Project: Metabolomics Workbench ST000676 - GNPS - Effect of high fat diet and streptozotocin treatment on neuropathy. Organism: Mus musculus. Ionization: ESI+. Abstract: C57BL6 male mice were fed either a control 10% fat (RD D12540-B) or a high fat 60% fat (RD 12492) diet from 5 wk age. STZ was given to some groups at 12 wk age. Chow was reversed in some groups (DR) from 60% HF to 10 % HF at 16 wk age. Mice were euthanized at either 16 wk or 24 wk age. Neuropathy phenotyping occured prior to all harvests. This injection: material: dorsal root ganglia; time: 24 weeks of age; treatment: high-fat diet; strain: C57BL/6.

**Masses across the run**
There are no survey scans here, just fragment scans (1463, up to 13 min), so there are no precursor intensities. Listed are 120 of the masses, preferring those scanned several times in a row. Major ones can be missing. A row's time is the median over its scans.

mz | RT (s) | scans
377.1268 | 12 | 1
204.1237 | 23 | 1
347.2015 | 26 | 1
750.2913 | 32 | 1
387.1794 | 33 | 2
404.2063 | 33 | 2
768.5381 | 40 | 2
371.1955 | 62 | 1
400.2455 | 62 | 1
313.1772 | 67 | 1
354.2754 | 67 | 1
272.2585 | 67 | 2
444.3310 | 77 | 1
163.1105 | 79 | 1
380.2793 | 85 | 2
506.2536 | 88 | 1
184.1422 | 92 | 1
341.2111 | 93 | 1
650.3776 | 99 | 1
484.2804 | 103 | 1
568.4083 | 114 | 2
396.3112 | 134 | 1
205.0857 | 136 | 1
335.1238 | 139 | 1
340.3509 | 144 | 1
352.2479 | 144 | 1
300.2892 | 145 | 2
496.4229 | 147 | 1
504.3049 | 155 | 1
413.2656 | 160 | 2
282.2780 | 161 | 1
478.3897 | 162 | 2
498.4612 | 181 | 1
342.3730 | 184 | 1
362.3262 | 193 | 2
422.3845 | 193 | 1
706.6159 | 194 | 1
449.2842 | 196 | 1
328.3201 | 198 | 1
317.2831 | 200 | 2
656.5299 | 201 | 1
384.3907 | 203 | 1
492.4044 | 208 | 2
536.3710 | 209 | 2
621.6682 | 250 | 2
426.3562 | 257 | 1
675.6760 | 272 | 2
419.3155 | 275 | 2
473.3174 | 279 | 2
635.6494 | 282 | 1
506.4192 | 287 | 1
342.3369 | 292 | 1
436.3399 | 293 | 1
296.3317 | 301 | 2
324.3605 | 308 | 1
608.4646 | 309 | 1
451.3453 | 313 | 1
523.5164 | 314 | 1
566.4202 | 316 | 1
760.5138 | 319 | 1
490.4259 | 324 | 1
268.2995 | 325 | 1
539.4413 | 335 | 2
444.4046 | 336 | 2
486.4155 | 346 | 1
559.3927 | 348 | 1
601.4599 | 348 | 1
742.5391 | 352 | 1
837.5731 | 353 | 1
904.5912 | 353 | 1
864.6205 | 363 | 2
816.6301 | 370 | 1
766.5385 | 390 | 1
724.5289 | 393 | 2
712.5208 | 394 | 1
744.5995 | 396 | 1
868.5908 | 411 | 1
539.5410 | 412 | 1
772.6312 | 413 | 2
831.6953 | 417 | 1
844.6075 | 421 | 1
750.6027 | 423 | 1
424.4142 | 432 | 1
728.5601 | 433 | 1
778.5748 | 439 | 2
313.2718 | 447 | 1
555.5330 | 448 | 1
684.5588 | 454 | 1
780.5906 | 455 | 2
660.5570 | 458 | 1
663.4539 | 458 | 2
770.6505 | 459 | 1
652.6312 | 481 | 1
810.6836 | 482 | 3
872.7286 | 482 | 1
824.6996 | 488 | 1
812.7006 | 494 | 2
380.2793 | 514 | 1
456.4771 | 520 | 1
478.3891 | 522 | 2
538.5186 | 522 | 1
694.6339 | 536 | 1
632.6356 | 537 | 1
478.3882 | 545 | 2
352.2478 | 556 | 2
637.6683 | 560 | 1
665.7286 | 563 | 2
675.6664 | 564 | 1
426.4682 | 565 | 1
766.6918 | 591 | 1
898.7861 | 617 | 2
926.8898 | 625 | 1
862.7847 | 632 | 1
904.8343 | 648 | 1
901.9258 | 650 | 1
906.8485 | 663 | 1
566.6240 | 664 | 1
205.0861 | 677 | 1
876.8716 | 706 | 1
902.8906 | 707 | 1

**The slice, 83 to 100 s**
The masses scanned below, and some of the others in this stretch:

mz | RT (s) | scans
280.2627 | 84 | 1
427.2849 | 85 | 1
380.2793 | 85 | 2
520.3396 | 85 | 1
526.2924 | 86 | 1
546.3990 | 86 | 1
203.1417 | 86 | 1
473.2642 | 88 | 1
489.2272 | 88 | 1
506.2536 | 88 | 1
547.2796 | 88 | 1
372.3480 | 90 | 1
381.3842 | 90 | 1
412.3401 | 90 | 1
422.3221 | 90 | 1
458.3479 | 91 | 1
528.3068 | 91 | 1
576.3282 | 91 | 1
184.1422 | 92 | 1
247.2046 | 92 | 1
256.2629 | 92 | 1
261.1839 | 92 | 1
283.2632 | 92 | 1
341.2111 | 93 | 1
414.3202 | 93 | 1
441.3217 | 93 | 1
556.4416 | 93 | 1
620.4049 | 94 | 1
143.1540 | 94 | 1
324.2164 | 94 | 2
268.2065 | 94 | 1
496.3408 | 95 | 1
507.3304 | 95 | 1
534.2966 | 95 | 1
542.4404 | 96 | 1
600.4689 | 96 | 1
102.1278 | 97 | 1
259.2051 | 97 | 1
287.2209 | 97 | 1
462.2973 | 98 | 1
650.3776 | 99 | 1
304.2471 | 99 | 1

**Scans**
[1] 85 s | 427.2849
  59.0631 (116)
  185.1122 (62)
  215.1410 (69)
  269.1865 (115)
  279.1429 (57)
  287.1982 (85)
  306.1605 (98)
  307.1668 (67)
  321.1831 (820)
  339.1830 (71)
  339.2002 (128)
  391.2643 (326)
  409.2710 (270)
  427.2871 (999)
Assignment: Mass differences fit 2 H2O to 391.2643.

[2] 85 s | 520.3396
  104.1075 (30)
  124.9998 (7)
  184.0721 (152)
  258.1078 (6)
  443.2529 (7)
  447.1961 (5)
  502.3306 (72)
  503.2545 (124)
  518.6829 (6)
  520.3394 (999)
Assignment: lysophosphatidylcholine; LPC 18:2; C26H50NO7P; [M+H]+. Double-bond position and branching are not determined.
Assigned peaks:
- 104.1075 = C5H14NO+
- 124.9998 = C2H6O4P+
- 184.0721 = C5H15NO4P+
- 443.2529 = C23H40O6P+
- 502.3306 = C26H49NO6P+ loss of H2O
- 520.3394 = C26H51NO7P+ (precursor)

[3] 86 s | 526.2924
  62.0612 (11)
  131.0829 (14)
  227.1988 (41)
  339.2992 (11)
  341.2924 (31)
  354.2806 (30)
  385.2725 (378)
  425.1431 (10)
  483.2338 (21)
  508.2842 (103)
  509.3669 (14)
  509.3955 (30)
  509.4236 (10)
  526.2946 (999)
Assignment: Lipid: LPE 22:6 (C27H44NO7P, [M+H]+). Double-bond position and branching are not determined.
Assigned peaks:
- 354.2806 = C24H36NO+
- 385.2725 = C25H37O3+
- 508.2842 = C27H43NO6P+ loss of H2O
- 526.2946 = C27H45NO7P+ (precursor)

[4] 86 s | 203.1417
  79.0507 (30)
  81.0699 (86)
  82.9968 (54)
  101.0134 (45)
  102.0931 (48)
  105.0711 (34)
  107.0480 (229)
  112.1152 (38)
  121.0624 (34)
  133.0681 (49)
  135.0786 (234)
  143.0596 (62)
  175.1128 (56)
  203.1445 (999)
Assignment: Tentative composition C14H19O+. A better scan would help confirm this.

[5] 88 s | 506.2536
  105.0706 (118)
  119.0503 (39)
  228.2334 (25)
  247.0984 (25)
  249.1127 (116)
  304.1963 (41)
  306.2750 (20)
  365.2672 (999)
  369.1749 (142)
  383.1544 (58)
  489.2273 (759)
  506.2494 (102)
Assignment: Mass differences fit NH3 to 489.2273. Fragments with one fitting formula: 105.0706 C8H9+. Ranked ion formulas (unconfirmed): C22H40N3O8S+ 0.32.

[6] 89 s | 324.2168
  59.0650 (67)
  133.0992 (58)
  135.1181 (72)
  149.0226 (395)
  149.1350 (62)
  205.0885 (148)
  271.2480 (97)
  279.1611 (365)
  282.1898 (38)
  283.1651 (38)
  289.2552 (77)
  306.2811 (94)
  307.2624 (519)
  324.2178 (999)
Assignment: Tentative composition C18H30NO4+. A better scan would help confirm this.

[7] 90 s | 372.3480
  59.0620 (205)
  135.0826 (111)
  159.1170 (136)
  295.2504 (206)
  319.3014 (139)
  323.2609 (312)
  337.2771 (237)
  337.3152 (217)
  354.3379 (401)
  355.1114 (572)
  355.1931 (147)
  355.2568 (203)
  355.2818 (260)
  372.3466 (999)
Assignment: Tentative composition C22H46NO3+.

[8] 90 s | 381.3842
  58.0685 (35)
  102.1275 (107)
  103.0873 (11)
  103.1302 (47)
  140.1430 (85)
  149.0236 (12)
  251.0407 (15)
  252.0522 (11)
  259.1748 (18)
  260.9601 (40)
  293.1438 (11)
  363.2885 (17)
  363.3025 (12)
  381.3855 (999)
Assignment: Fragments with one fitting formula: 140.1430 C9H18N+, 103.0873 C4H11N2O+, 102.1275 C6H16N+.

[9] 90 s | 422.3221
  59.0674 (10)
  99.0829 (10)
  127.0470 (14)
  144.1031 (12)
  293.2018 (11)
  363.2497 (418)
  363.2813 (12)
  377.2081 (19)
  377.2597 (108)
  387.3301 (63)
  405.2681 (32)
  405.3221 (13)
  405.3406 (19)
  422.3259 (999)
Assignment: Tentative composition C23H45NNaO4+. (p = 0.90). Likely class: Fatty Acyls. A better scan would help confirm this.
Assigned peaks:
- 363.2497 = C20H36NaO4+ loss of C3H9N
- 422.3259 = C23H45NNaO4+ (precursor)

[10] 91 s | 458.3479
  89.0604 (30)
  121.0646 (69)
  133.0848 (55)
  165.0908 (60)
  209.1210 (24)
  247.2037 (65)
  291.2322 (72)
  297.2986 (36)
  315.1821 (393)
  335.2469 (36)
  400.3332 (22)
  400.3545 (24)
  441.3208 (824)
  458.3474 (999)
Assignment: Ion C25H48NO6+, likely [M+NH4]+ of C25H44O6; structure open. (p = 0.98).
Chance of each structure for C25H44O6 [M+NH4]+:
- CCCCCCC(C)(C)c1ccc(OCCOCCOCCOCCOCCO)cc1 0.50
- CCCCCCCCCc1ccc(OCCOCCOCCOCCOCCO)cc1 0.06
- CCC(C)CCC(CC)c1ccc(OCCOCCOCCOCCOCCO)cc1 0.04
- CCCCCC(C)(CC)c1ccc(OCCOCCOCCOCCOCCO)cc1 0.04
- none of these 0.36
Assigned peaks:
- 121.0646 = C8H9O+
- 165.0908 = C10H13O2+
- 315.1821 = C16H27O6+
- 441.3208 = C25H45O6+ loss of NH3
- 458.3474 = C25H48NO6+ (precursor)

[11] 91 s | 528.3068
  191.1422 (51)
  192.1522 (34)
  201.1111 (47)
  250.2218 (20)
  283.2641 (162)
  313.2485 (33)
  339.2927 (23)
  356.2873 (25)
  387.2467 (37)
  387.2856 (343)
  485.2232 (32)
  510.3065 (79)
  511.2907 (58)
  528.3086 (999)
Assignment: Lipid: LPE 22:5 (C27H46NO7P, [M+H]+).
Assigned peaks:
- 191.1422 = C13H19O+
- 201.1111 = C10H17O4+
- 283.2641 = C18H35O2+
- 528.3086 = C27H47NO7P+ (precursor)

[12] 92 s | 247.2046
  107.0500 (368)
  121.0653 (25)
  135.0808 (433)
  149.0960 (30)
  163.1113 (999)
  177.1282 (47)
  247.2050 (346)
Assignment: Tentative composition C17H27O+. (p = 0.64).
Assigned peaks:
- 107.0500 = C7H7O+
- 135.0808 = C9H11O+
- 163.1113 = C11H15O+ loss of C6H12
- 177.1282 = C12H17O+ loss of C5H10
- 247.2050 = C17H27O+ (precursor)

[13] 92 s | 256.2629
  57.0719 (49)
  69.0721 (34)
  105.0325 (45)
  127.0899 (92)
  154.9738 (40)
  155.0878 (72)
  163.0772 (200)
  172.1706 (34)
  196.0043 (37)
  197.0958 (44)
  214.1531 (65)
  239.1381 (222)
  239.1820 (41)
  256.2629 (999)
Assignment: Tentative composition C16H34NO+.

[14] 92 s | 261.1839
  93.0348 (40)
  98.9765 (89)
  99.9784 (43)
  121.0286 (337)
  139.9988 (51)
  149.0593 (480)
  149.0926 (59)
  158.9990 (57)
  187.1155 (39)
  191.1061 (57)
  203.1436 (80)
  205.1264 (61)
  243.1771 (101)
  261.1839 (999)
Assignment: Ranked ion formulas (unconfirmed): C17H25O2+ 0.77. Assuming C17H25O2+: peaks explained: 203.1436 C14H19O+, 191.1061 C12H15O2+, 149.0593 C9H9O2+, 121.0286 C7H5O2+.

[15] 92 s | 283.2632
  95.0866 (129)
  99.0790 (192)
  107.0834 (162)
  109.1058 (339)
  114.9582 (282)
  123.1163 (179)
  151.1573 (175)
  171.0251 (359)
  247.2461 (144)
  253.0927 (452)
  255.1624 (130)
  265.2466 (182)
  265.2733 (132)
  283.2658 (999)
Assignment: Fragments with one fitting formula: 123.1163 C9H15+.

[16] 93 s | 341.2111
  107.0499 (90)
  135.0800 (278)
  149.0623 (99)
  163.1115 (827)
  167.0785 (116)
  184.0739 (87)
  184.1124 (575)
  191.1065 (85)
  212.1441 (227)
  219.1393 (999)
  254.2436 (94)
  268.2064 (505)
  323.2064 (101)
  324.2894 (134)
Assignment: Tentative composition C22H29O3+. A better scan would help confirm this. (p = 0.85).
Assigned peaks:
- 107.0499 = C7H7O+
- 135.0800 = C9H11O+
- 163.1115 = C11H15O+
- 191.1065 = C12H15O2+
- 219.1393 = C14H19O2+

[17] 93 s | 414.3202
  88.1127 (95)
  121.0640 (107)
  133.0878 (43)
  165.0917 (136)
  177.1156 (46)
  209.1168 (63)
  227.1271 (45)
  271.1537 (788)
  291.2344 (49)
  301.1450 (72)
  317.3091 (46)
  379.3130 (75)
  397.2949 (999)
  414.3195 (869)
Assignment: Ion C23H44NO5+, likely [M+NH4]+ of C23H40O5; structure open. (p = 0.94).
Chance of each structure for C23H40O5 [M+NH4]+:
- CCCCCCC(C)(C)c1ccc(OCCOCCOCCOCCO)cc1 0.31
- nonoxynol 4, CCCCCCCCCc1ccc(OCCOCCOCCOCCO)cc1 0.18
- CC(C)CCCCCCc1ccc(OCCOCCOCCOCCO)cc1 0.05
- CCCCCC(C)(CC)c1ccc(OCCOCCOCCOCCO)cc1 0.03
- none of these 0.43
Assigned peaks:
- 121.0640 = C8H9O+
- 165.0917 = C10H13O2+
- 209.1168 = C12H17O3+
- 227.1271 = C12H19O4+
- 271.1537 = C14H23O5+
- 397.2949 = C23H41O5+ loss of NH3
- 414.3195 = C23H44NO5+ (precursor)

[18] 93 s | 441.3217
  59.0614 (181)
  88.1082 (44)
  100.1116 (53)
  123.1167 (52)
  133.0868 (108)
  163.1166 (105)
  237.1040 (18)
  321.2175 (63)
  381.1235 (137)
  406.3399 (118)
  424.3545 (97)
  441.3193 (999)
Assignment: Appears at about the same time as scan 10, and the two masses fit one molecule, C25H44O6, as [M+NH4]+ there and [M+H]+ here. That would make the ion C25H45O6+.

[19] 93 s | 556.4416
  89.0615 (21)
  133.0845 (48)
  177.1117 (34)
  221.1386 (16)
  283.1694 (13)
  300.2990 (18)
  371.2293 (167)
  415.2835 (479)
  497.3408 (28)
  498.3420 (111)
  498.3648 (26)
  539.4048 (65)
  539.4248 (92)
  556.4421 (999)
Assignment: Tentative composition C28H62NO9+.

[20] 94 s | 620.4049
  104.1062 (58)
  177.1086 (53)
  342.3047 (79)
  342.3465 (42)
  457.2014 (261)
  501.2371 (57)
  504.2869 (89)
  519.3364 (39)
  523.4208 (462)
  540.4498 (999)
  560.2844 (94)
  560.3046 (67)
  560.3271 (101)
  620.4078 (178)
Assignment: Mass differences fit SO3 to 540.4498. Fragments with one fitting formula: 104.1062 C5H14NO+.

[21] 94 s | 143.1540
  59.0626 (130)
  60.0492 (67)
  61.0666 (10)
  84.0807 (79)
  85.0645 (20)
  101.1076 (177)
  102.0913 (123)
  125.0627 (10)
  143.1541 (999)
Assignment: Ion C8H19N2+, likely [M+H]+ of C8H18N2; structure open.

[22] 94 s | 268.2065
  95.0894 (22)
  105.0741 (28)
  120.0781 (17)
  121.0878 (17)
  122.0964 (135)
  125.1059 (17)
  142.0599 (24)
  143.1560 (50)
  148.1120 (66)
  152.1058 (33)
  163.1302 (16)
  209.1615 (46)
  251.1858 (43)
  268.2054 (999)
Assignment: Tentative composition C19H26N+.

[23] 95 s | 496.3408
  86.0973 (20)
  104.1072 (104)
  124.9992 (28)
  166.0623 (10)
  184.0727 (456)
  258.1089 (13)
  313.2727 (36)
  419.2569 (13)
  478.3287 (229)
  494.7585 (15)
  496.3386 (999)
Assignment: Level 3: LPC 16:0 | C24H50NO7P | [M+H]+.
Assigned peaks:
- 86.0973 = C5H12N+
- 104.1072 = C5H14NO+
- 124.9992 = C2H6O4P+
- 184.0727 = C5H15NO4P+
- 313.2727 = C19H37O3+
- 478.3287 = C24H49NO6P+ loss of H2O
- 496.3386 = C24H51NO7P+ (precursor)

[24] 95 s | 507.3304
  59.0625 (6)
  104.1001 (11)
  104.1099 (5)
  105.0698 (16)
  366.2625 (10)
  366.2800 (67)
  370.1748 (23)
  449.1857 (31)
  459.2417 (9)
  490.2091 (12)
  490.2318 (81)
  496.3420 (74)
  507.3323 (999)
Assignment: Tentative composition C27H48NaO7+. Another ion of the same compound would help confirm this.

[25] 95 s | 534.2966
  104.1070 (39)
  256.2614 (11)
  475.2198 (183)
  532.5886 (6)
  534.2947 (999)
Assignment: Elutes with scan 23, and together they fit one molecule, C24H50NO7P, as [M+H]+ there and [M+K]+ here. Tentatively the lipid LPC 16:0 (C24H50NO7P, [M+K]+). (p = 0.57).
Assigned peaks:
- 104.1070 = C5H14NO+
- 475.2198 = C21H41KO7P+ loss of C3H9N
- 534.2947 = C24H50KNO7P+ (precursor)

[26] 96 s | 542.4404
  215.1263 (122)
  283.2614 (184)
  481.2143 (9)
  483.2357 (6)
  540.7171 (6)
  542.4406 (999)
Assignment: Ranked ion formulas (unconfirmed): C31H60NO6+ 0.43.

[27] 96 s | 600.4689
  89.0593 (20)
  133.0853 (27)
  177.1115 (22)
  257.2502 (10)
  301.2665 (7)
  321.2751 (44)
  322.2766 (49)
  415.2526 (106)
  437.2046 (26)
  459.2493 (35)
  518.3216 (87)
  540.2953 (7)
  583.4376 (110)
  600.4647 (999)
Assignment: [M+NH4]+ of C30H62O10; probably Polidocanol, CCCCCCCCCCCCOCCOCCOCCOCCOCCOCCOCCOCCOCCO or a near isomer. (p = 0.74). Likely class: Organooxygen compounds.
Assigned peaks:
- 89.0593 = C4H9O2+
- 133.0853 = C6H13O3+
- 177.1115 = C8H17O4+
- 415.2526 = C18H39O10+
- 583.4376 = C30H63O10+ loss of NH3
- 600.4647 = C30H66NO10+ (precursor)

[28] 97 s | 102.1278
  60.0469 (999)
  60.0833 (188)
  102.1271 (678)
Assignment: Tentative composition C6H16N+.

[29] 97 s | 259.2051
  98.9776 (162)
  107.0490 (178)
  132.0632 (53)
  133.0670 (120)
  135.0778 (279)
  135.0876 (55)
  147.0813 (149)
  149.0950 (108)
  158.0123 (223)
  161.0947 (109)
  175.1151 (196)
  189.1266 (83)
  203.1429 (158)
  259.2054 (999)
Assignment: Tentative composition C18H27O+. A better scan would help confirm this.

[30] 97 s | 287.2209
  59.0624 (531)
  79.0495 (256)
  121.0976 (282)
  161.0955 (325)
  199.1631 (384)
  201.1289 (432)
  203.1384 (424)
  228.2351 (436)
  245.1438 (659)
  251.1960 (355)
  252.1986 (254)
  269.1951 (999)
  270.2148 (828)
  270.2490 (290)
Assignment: Tentative composition C16H31O4+. A better scan would help confirm this. Much of the strong signal is not assigned to this ion.

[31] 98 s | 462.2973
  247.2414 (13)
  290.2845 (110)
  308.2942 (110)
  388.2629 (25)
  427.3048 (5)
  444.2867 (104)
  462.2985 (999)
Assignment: Mass differences fit H2O to 444.2867. Ranked ion formulas (unconfirmed): C23H45NO6P+ 0.44; C30H40NO3+ 0.28; C25H40N3O5+ 0.23.

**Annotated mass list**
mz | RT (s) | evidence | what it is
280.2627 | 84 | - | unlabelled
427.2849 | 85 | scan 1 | unlabelled
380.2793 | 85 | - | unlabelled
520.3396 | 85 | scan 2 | LPC 18:2, C26H50NO7P [M+H]+
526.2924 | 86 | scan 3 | LPE 22:6, C27H44NO7P [M+H]+
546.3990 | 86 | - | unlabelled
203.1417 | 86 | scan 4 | tentatively C14H19O+
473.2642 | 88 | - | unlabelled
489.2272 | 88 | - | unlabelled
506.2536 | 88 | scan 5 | unlabelled
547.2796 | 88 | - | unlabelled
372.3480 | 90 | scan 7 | tentatively C22H46NO3+
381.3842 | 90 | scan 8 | unlabelled
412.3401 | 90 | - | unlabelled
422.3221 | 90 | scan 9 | tentatively C23H45NNaO4+
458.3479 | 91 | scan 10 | probably C25H44O6 [M+NH4]+
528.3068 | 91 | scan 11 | LPE 22:5, C27H46NO7P [M+H]+
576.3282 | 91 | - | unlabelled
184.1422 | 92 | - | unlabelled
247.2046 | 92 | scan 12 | tentatively C17H27O+
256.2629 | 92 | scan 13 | tentatively C16H34NO+
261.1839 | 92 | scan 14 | unlabelled
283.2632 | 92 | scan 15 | unlabelled
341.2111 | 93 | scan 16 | tentatively C22H29O3+
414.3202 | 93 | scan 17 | probably C23H40O5 [M+NH4]+
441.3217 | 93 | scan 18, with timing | probably [M+H]+ of the molecule that gives 458.3479 (C25H44O6)
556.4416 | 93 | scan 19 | tentatively C28H62NO9+
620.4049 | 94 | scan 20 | unlabelled
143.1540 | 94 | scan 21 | probably C8H18N2 [M+H]+
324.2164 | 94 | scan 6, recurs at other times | tentatively C18H30NO4+ (perhaps background, or a peak's tail)
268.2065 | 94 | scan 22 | tentatively C19H26N+
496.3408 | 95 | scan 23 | LPC 16:0, C24H50NO7P [M+H]+
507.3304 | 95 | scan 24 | tentatively C27H48NaO7+
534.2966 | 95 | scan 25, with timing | probably [M+K]+ of the molecule that gives 496.3408 (LPC 16:0)
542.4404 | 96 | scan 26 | unlabelled
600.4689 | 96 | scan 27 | likely Polidocanol or an isomer, C30H62O10 [M+NH4]+, usually a lab contaminant
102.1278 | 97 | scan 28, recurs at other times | tentatively C6H16N+ (perhaps background, or a peak's tail)
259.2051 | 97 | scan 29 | tentatively C18H27O+
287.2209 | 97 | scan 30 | tentatively C16H31O4+ (the spectrum may be mixed)
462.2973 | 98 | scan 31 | unlabelled
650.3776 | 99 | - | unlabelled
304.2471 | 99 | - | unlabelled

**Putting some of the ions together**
- At 91 s, 2 masses probably come from one molecule, C25H44O6: 458.3479 [M+NH4]+ and 441.3217 [M+H]+.
- At 95 s, 2 masses probably come from one molecule, LPC 16:0 (C24H50NO7P): 496.3408 [M+H]+ and 534.2966 [M+K]+.